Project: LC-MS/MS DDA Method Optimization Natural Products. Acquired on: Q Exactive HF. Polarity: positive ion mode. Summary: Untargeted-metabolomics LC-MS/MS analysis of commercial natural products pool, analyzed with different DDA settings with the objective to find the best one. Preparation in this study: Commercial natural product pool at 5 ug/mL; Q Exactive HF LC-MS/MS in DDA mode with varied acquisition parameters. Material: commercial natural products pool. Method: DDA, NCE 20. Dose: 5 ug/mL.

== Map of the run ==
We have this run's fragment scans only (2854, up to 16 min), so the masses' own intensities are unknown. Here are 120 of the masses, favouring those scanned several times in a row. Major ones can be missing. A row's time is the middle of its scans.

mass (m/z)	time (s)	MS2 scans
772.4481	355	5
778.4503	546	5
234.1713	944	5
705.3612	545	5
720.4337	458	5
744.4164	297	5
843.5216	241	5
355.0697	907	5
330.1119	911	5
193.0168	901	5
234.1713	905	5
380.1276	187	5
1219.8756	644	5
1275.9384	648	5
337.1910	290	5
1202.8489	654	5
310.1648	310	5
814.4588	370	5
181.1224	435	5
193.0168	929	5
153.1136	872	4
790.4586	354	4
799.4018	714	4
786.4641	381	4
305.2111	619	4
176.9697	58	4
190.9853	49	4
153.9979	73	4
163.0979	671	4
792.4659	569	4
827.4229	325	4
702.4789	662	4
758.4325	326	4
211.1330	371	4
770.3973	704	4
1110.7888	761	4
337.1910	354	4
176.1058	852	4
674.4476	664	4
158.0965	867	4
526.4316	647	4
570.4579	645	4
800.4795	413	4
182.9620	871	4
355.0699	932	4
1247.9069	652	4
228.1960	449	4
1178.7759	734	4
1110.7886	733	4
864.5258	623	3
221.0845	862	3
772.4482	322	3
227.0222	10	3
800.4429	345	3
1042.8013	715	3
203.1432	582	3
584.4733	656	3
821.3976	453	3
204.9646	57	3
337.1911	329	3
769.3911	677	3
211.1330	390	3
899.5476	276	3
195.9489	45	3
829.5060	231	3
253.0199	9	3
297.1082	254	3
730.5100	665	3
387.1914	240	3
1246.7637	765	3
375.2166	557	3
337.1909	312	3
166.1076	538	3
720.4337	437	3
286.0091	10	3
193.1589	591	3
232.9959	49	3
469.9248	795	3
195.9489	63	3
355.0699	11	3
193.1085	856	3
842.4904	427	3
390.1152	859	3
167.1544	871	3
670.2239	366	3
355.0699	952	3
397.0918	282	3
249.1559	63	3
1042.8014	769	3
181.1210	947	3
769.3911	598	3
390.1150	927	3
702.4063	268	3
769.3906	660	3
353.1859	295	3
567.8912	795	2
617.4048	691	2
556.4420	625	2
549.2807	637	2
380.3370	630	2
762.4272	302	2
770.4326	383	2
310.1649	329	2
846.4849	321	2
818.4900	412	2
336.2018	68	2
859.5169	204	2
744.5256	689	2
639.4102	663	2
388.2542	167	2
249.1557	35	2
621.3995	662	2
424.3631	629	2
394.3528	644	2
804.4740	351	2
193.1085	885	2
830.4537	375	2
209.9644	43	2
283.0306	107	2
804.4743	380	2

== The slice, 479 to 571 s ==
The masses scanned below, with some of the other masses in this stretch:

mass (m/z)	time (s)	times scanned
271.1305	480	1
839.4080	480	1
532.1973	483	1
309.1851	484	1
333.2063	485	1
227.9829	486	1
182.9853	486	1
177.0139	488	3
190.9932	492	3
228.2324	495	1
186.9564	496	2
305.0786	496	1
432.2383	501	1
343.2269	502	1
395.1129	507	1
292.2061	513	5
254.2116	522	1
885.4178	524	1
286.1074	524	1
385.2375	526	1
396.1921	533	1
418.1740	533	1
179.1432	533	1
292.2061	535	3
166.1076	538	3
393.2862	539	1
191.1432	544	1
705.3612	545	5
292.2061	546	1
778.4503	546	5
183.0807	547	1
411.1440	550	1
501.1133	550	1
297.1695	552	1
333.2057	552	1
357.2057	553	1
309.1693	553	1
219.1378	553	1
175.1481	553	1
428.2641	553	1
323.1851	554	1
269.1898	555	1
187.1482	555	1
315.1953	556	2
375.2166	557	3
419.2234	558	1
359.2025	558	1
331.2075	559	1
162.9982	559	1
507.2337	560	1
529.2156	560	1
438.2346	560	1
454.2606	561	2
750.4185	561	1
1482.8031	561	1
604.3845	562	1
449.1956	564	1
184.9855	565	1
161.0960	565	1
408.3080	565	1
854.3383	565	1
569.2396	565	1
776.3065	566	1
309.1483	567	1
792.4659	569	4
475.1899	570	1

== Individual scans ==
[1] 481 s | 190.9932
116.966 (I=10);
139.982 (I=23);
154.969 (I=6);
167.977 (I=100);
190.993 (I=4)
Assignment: Reads as inorganic or metal-containing ion.

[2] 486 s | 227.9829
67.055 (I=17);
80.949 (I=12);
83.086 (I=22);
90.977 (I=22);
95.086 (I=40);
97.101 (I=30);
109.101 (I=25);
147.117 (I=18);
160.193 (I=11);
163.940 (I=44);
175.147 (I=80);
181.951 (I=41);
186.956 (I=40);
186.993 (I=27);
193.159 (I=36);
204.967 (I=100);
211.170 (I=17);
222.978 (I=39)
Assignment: Probably not a sample metabolite as such: iron adduct ion, FeC6H8N2O4+. This scan alone may not settle the call.

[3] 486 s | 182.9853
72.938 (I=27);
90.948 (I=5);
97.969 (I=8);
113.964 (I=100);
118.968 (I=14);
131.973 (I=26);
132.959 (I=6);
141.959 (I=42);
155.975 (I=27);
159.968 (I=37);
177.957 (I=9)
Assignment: Reads as inorganic or metal-containing ion.

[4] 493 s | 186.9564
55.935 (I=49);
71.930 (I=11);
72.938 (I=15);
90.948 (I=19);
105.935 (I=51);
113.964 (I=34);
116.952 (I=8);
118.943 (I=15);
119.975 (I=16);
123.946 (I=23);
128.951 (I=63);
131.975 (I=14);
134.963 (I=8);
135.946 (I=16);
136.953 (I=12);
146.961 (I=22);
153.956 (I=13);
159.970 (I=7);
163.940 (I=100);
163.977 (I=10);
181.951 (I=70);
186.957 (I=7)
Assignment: Reads as inorganic or metal-containing ion.

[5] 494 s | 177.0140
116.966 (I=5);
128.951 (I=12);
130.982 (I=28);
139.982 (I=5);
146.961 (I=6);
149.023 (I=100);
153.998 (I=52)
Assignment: Reads as inorganic or metal-containing ion.

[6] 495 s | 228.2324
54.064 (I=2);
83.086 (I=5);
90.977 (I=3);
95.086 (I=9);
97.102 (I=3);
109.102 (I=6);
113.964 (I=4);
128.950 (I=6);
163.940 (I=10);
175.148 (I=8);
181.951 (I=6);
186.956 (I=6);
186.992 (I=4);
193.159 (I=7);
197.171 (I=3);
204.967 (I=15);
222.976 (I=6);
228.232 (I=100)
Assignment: Tentative composition C14H30NO+. This scan alone may not settle the call.

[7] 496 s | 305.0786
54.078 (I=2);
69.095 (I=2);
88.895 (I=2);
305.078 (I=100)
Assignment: Tentative composition C17H14NaO4+. Another ion of the same compound would help confirm this.

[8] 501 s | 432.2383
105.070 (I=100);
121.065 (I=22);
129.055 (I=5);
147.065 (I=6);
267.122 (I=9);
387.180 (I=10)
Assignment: Ion C24H34NO6+, likely [M+NH4]+ of C24H30O6; structure open.
Fragment ions:
m/z 105.070 C8H9+
m/z 121.065 C8H9O+
m/z 129.055 C6H9O3+
m/z 147.065 C6H11O4+
m/z 267.122 C14H19O5+
m/z 387.180 C22H27O6+ loss of C2H7N

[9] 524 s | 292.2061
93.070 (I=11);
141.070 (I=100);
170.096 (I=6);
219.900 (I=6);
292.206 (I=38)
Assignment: Composition C21H26N+; not identified further.
Fragment ions:
m/z 93.070 C7H9+
m/z 141.070 C11H9+
m/z 170.096 C12H12N+
m/z 292.206 C21H26N+ (precursor)

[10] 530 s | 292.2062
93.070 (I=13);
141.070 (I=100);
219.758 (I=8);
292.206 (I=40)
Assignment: Composition C21H26N+; not identified further.
Fragment ions:
m/z 93.070 C7H9+
m/z 141.070 C11H9+
m/z 292.206 C21H26N+ (precursor)

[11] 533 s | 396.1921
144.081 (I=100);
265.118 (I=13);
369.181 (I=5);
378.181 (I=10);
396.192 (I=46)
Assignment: Ion C22H26N3O4+, likely [M+H]+ of C22H25N3O4; structure open.
Fragment ions:
m/z 144.081 C10H10N+
m/z 265.118 C13H17N2O4+
m/z 369.181 C21H25N2O4+ loss of HCN
m/z 378.181 C22H24N3O3+ loss of H2O
m/z 396.192 C22H26N3O4+ (precursor)

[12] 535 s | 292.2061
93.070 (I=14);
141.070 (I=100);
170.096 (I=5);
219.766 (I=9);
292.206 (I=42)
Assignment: Composition C21H26N+; not identified further. Likely class: Naphthalenes.
Fragment ions:
m/z 93.070 C7H9+
m/z 141.070 C11H9+
m/z 170.096 C12H12N+
m/z 292.206 C21H26N+ (precursor)

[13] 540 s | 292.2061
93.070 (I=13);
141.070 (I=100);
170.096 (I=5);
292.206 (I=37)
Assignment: Composition C21H26N+; not identified further. Likely class: Naphthalenes.
Fragment ions:
m/z 93.070 C7H9+
m/z 141.070 C11H9+
m/z 170.096 C12H12N+
m/z 292.206 C21H26N+ (precursor)

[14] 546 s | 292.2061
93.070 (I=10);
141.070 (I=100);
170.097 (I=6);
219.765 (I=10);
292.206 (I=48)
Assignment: Composition C21H26N+; not identified further.
Fragment ions:
m/z 93.070 C7H9+
m/z 141.070 C11H9+
m/z 170.097 C12H12N+
m/z 292.206 C21H26N+ (precursor)

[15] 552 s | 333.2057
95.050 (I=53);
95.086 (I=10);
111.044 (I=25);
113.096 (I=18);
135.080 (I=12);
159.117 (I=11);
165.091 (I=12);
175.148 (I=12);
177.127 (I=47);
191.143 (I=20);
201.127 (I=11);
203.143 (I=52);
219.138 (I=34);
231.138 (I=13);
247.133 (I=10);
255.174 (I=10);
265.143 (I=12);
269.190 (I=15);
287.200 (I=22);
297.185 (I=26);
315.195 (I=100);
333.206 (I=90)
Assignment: Composition C20H29O4+; not identified further.
Fragment ions:
m/z 95.050 C6H7O+
m/z 95.086 C7H11+
m/z 111.044 C6H7O2+
m/z 113.096 C7H13O+
m/z 135.080 C9H11O+
m/z 159.117 C12H15+
m/z 165.091 C10H13O2+
m/z 175.148 C13H19+
m/z 177.127 C12H17O+
m/z 191.143 C13H19O+
m/z 201.127 C14H17O+
m/z 203.143 C14H19O+
m/z 219.138 C14H19O2+
m/z 231.138 C15H19O2+
m/z 247.133 C15H19O3+ loss of C5H10O
m/z 255.174 C18H23O+ loss of C2H6O3
m/z 265.143 C15H21O4+ loss of C5H8
m/z 269.190 C19H25O+ loss of CH2O2 + H2O
m/z 287.200 C19H27O2+ loss of CH2O2
m/z 297.185 C20H25O2+ loss of 2 H2O
m/z 315.195 C20H27O3+ loss of H2O
m/z 333.206 C20H29O4+ (precursor)

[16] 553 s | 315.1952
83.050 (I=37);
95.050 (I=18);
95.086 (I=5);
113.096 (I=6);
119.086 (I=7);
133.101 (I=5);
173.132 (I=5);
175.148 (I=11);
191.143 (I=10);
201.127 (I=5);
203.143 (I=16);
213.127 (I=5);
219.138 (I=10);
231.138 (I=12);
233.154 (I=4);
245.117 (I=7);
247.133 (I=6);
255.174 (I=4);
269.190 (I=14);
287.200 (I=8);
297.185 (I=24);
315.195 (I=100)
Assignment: Composition C20H27O3+; not identified further.
Fragment ions:
m/z 83.050 C5H7O+
m/z 95.050 C6H7O+
m/z 95.086 C7H11+
m/z 113.096 C7H13O+
m/z 119.086 C9H11+
m/z 133.101 C10H13+
m/z 173.132 C13H17+
m/z 175.148 C13H19+
m/z 191.143 C13H19O+
m/z 201.127 C14H17O+
m/z 203.143 C14H19O+
m/z 213.127 C15H17O+
m/z 219.138 C14H19O2+ loss of C6H8O
m/z 231.138 C15H19O2+ loss of C5H8O
m/z 233.154 C15H21O2+ loss of C5H6O
m/z 245.117 C15H17O3+ loss of C5H10
m/z 247.133 C15H19O3+ loss of C5H8
m/z 255.174 C18H23O+ loss of C2H4O2
m/z 269.190 C19H25O+ loss of CH2O2
m/z 287.200 C19H27O2+ loss of CO
m/z 297.185 C20H25O2+ loss of H2O
m/z 315.195 C20H27O3+ (precursor)

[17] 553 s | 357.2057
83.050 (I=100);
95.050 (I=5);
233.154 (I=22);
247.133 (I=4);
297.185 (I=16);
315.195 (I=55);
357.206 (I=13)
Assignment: Composition C22H29O4+; not identified further.
Fragment ions:
m/z 83.050 C5H7O+
m/z 95.050 C6H7O+
m/z 233.154 C15H21O2+
m/z 247.133 C15H19O3+
m/z 297.185 C20H25O2+ loss of C2H4O2
m/z 315.195 C20H27O3+ loss of C2H2O
m/z 357.206 C22H29O4+ (precursor)

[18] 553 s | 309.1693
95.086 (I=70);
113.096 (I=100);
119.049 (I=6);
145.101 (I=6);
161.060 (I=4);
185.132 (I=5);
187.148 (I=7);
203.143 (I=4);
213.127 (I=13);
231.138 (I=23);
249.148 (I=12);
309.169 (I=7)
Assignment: Ion C17H25O5+, likely [M+H]+ of C17H24O5; structure open.
Fragment ions:
m/z 95.086 C7H11+
m/z 113.096 C7H13O+
m/z 119.049 C8H7O+
m/z 145.101 C11H13+
m/z 161.060 C10H9O2+
m/z 185.132 C14H17+
m/z 187.148 C14H19+
m/z 203.143 C14H19O+
m/z 213.127 C15H17O+
m/z 231.138 C15H19O2+ loss of C2H6O3
m/z 249.148 C15H21O3+ loss of C2H4O2
m/z 309.169 C17H25O5+ (precursor)

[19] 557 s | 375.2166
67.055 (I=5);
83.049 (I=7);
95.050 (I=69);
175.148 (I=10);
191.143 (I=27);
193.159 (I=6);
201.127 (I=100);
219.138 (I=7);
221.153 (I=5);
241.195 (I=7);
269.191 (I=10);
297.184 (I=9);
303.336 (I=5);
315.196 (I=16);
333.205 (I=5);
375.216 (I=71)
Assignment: Composition C22H31O5+; not identified further.
Fragment ions:
m/z 67.055 C5H7+
m/z 83.049 C5H7O+
m/z 95.050 C6H7O+
m/z 175.148 C13H19+
m/z 191.143 C13H19O+
m/z 193.159 C13H21O+
m/z 201.127 C14H17O+
m/z 219.138 C14H19O2+
m/z 221.153 C14H21O2+
m/z 241.195 C18H25+
m/z 269.191 C19H25O+
m/z 297.184 C20H25O2+ loss of C2H6O3
m/z 315.196 C20H27O3+ loss of C2H4O2
m/z 333.205 C20H29O4+ loss of C2H2O
m/z 375.216 C22H31O5+ (precursor)

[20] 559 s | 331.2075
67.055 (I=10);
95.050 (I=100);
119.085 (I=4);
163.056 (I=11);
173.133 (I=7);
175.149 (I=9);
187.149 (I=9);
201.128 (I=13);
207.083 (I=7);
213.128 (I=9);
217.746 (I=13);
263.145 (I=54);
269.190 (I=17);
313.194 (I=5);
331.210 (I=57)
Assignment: Precursor loses C5H8 to 263.145. Fragments with one fitting formula: 173.133 C13H17+, 95.050 C6H7O+.

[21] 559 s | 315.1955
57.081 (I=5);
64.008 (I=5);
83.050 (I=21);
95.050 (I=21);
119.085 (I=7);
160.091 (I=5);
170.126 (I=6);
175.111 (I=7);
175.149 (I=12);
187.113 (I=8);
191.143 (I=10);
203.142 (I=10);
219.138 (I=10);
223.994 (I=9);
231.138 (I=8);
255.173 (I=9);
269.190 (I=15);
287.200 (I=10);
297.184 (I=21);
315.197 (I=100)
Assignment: Composition C20H27O3+; not identified further.
Fragment ions:
m/z 83.050 C5H7O+
m/z 95.050 C6H7O+
m/z 119.085 C9H11+
m/z 175.149 C13H19+
m/z 191.143 C13H19O+
m/z 219.138 C14H19O2+ loss of C6H8O
m/z 231.138 C15H19O2+ loss of C5H8O
m/z 269.190 C19H25O+ loss of CH2O2
m/z 287.200 C19H27O2+ loss of CO
m/z 315.197 C20H27O3+ (precursor)
Ranked candidates:
C=CC1(C)CC(=O)C2(O)C(C)(O1)C(O)C=C1C(C)(C)CCC(O)C12C as [M+H-2H2O]+ 0.25
Marrubiin, CC1CC2OC(=O)C3(C)CCCC(C)(C23)C1(O)CCc1ccoc1 as [M+H-H2O]+ 0.08
other 0.67

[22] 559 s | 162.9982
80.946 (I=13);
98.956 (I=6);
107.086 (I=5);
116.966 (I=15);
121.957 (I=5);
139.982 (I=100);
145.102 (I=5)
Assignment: Reads as inorganic or metal-containing ion.

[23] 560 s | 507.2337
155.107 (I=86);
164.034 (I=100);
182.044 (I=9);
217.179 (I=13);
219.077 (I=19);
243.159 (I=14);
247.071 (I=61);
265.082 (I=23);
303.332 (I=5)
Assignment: Ion C25H35N2O9+, likely [M+H]+ of C25H34N2O9; structure open.
Fragment ions:
m/z 155.107 C9H15O2+
m/z 164.034 C8H6NO3+
m/z 182.044 C8H8NO4+
m/z 217.179 C12H25O3+
m/z 219.077 C11H11N2O3+
m/z 243.159 C13H23O4+
m/z 247.071 C12H11N2O4+
m/z 265.082 C12H13N2O5+
Ranked candidates for C25H34N2O9 [M+H]+:
Antimycin A4a, CCCCC1C(=O)OC(C)C(NC(=O)c2cccc(NC=O)c2O)C(=O)OC(C)C1OC(=O)C(C)C 0.12
Antimycin A4, CCCCC1C(=O)OC(C)C(NC(=O)c2cccc(NC=O)c2O)C(=O)OC(C)C1OC(=O)CCC 0.11
other 0.77

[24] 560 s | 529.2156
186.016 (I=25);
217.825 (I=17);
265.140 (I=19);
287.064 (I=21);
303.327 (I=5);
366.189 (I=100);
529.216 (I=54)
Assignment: Appears at about the same time as scan 23, and together they fit one molecule, C25H34N2O9, as [M+H]+ there and [M+Na]+ here. Tentatively Antimycin A4a, CCCCC1C(=O)OC(C)C(NC(=O)c2cccc(NC=O)c2O)C(=O)OC(C)C1OC(=O)C(C)C or a related isomer (C25H34N2O9, [M+Na]+).
Fragment ions:
m/z 186.016 C8H5NNaO3+
m/z 287.064 C12H12N2NaO5+
m/z 366.189 C17H29NNaO6+
m/z 529.216 C25H34N2NaO9+ (precursor)
Ranked candidates for C25H34N2O9 [M+Na]+:
Antimycin A4a, CCCCC1C(=O)OC(C)C(NC(=O)c2cccc(NC=O)c2O)C(=O)OC(C)C1OC(=O)C(C)C 0.18
Antimycin A4, CCCCC1C(=O)OC(C)C(NC(=O)c2cccc(NC=O)c2O)C(=O)OC(C)C1OC(=O)CCC 0.18
CCCCC1C(=O)OC(C)C(NC(=O)c2cccc(NC=O)c2O)C(=O)OCC1OC(=O)CC(C)C 0.03
other 0.61

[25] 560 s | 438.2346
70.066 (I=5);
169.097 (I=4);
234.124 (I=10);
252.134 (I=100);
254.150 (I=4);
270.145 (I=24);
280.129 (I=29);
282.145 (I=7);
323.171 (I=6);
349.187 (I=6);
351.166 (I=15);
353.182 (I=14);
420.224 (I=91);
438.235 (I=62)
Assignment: Ion C20H32N5O6+, likely [M+H]+ of C20H31N5O6; structure open.
Fragment ions:
m/z 70.066 C4H8N+
m/z 169.097 C8H13N2O2+
m/z 234.124 C12H16N3O2+
m/z 252.134 C12H18N3O3+
m/z 254.150 C12H20N3O3+
m/z 270.145 C12H20N3O4+
m/z 280.129 C13H18N3O4+
m/z 282.145 C13H20N3O4+
m/z 323.171 C15H23N4O4+
m/z 349.187 C17H25N4O4+ loss of C3H7NO2
m/z 351.166 C16H23N4O5+ loss of C4H9NO
m/z 353.182 C16H25N4O5+ loss of C4H7NO
m/z 420.224 C20H30N5O5+ loss of H2O
m/z 438.235 C20H32N5O6+ (precursor)
Ranked candidates for C20H31N5O6 [M+H]+:
CC1NC(=O)C(C)N(C)C(=O)C2CCCN2C(=O)C(N)COC(=O)C2CCCN2C1=O 0.23
other 0.77

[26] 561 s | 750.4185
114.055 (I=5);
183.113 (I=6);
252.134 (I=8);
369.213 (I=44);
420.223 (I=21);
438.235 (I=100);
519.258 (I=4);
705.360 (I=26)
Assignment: Tentative formulas, best first: C41H61NNaO10+ 0.12. Precursor loses C2H7N to 705.360.

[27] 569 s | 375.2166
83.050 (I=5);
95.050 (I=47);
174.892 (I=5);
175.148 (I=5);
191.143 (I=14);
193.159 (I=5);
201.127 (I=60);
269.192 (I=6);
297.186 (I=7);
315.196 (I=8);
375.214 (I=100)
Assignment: [M+H-2H2O]+ of Forskolin (C22H34O7); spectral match. C1(=O)CC(C)(C=C)OC2(C)C(OC(C)=O)C(O)C3C(C)(C)CCC(O)C3(C)C12O.
Fragment ions:
m/z 83.050 C5H7O+
m/z 95.050 C6H7O+
m/z 175.148 C13H19+
m/z 191.143 C13H19O+
m/z 193.159 C13H21O+
m/z 201.127 C14H17O+
m/z 297.186 C20H25O2+ loss of C2H6O3
m/z 315.196 C20H27O3+ loss of C2H4O2
m/z 375.214 C22H31O5+ (precursor)

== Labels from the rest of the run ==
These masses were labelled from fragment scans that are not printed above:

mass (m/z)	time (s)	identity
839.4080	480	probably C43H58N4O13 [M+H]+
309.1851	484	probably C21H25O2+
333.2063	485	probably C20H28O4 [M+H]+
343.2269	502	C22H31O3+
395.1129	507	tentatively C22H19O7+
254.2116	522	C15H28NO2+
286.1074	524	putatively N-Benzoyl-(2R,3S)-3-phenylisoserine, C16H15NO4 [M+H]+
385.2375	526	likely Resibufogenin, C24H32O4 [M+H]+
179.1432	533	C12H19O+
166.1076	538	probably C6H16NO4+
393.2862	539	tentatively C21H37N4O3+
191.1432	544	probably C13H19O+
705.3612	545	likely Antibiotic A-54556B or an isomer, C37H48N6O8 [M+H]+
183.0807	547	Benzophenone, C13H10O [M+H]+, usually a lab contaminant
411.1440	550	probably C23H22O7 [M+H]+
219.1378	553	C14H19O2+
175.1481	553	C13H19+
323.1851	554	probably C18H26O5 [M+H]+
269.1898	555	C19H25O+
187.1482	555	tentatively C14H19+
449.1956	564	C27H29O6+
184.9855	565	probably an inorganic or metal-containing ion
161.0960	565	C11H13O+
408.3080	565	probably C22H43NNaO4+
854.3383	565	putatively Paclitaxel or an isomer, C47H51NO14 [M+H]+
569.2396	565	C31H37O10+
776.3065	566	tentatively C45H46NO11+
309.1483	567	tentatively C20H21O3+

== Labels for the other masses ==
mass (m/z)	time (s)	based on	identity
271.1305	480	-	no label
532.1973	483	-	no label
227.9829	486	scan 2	probably an iron adduct ion
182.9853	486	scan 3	probably an inorganic or metal-containing ion
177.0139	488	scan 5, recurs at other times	probably an inorganic or metal-containing ion (perhaps background, or a peak's tail)
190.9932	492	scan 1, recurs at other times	probably an inorganic or metal-containing ion (perhaps background, or a peak's tail)
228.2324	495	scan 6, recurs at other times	tentatively C14H30NO+ (perhaps background, or a peak's tail)
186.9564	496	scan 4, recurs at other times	probably an inorganic or metal-containing ion (perhaps background, or a peak's tail)
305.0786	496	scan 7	tentatively C17H14NaO4+
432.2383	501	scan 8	probably C24H30O6 [M+NH4]+
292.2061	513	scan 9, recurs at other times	C21H26N+ (perhaps background, or a peak's tail)
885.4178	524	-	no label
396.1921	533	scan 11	probably C22H25N3O4 [M+H]+
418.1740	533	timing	probably [M+Na]+ of the molecule that gives 396.1921 (C22H25N3O4)
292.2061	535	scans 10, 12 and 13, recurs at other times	C21H26N+ (perhaps background, or a peak's tail)
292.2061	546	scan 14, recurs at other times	C21H26N+ (perhaps background, or a peak's tail)
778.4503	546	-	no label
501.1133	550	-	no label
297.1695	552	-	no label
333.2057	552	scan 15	C20H29O4+
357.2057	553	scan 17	C22H29O4+
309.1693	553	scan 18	probably C17H24O5 [M+H]+
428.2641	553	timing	probably [M+NH4]+ of the molecule that gives 375.2166 (putatively Forskolin)
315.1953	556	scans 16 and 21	C20H27O3+
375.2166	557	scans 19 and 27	putatively Forskolin, C22H34O7 [M+H-2H2O]+
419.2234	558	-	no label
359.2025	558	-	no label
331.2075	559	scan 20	no label
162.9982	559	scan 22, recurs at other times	probably an inorganic or metal-containing ion (perhaps background, or a peak's tail)
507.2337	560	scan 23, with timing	probably [M+H]+ of the molecule that gives 529.2156 (tentatively Antimycin A4a or an isomer)
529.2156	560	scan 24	tentatively Antimycin A4a or an isomer, C25H34N2O9 [M+Na]+
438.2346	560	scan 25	probably C20H31N5O6 [M+H]+
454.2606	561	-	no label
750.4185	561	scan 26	no label
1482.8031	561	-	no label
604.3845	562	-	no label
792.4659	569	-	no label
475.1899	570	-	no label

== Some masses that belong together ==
- At 533 s, 2 masses probably come from one molecule, C22H25N3O4: 396.1921 [M+H]+ and 418.1740 [M+Na]+.
- At 557 s, 2 masses probably come from one molecule, putatively Forskolin (C22H34O7): 375.2166 [M+H-2H2O]+ and 428.2641 [M+NH4]+.
- At 560 s, 2 masses probably come from one molecule, tentatively Antimycin A4a or an isomer (C25H34N2O9): 529.2156 [M+Na]+ and 507.2337 [M+H]+.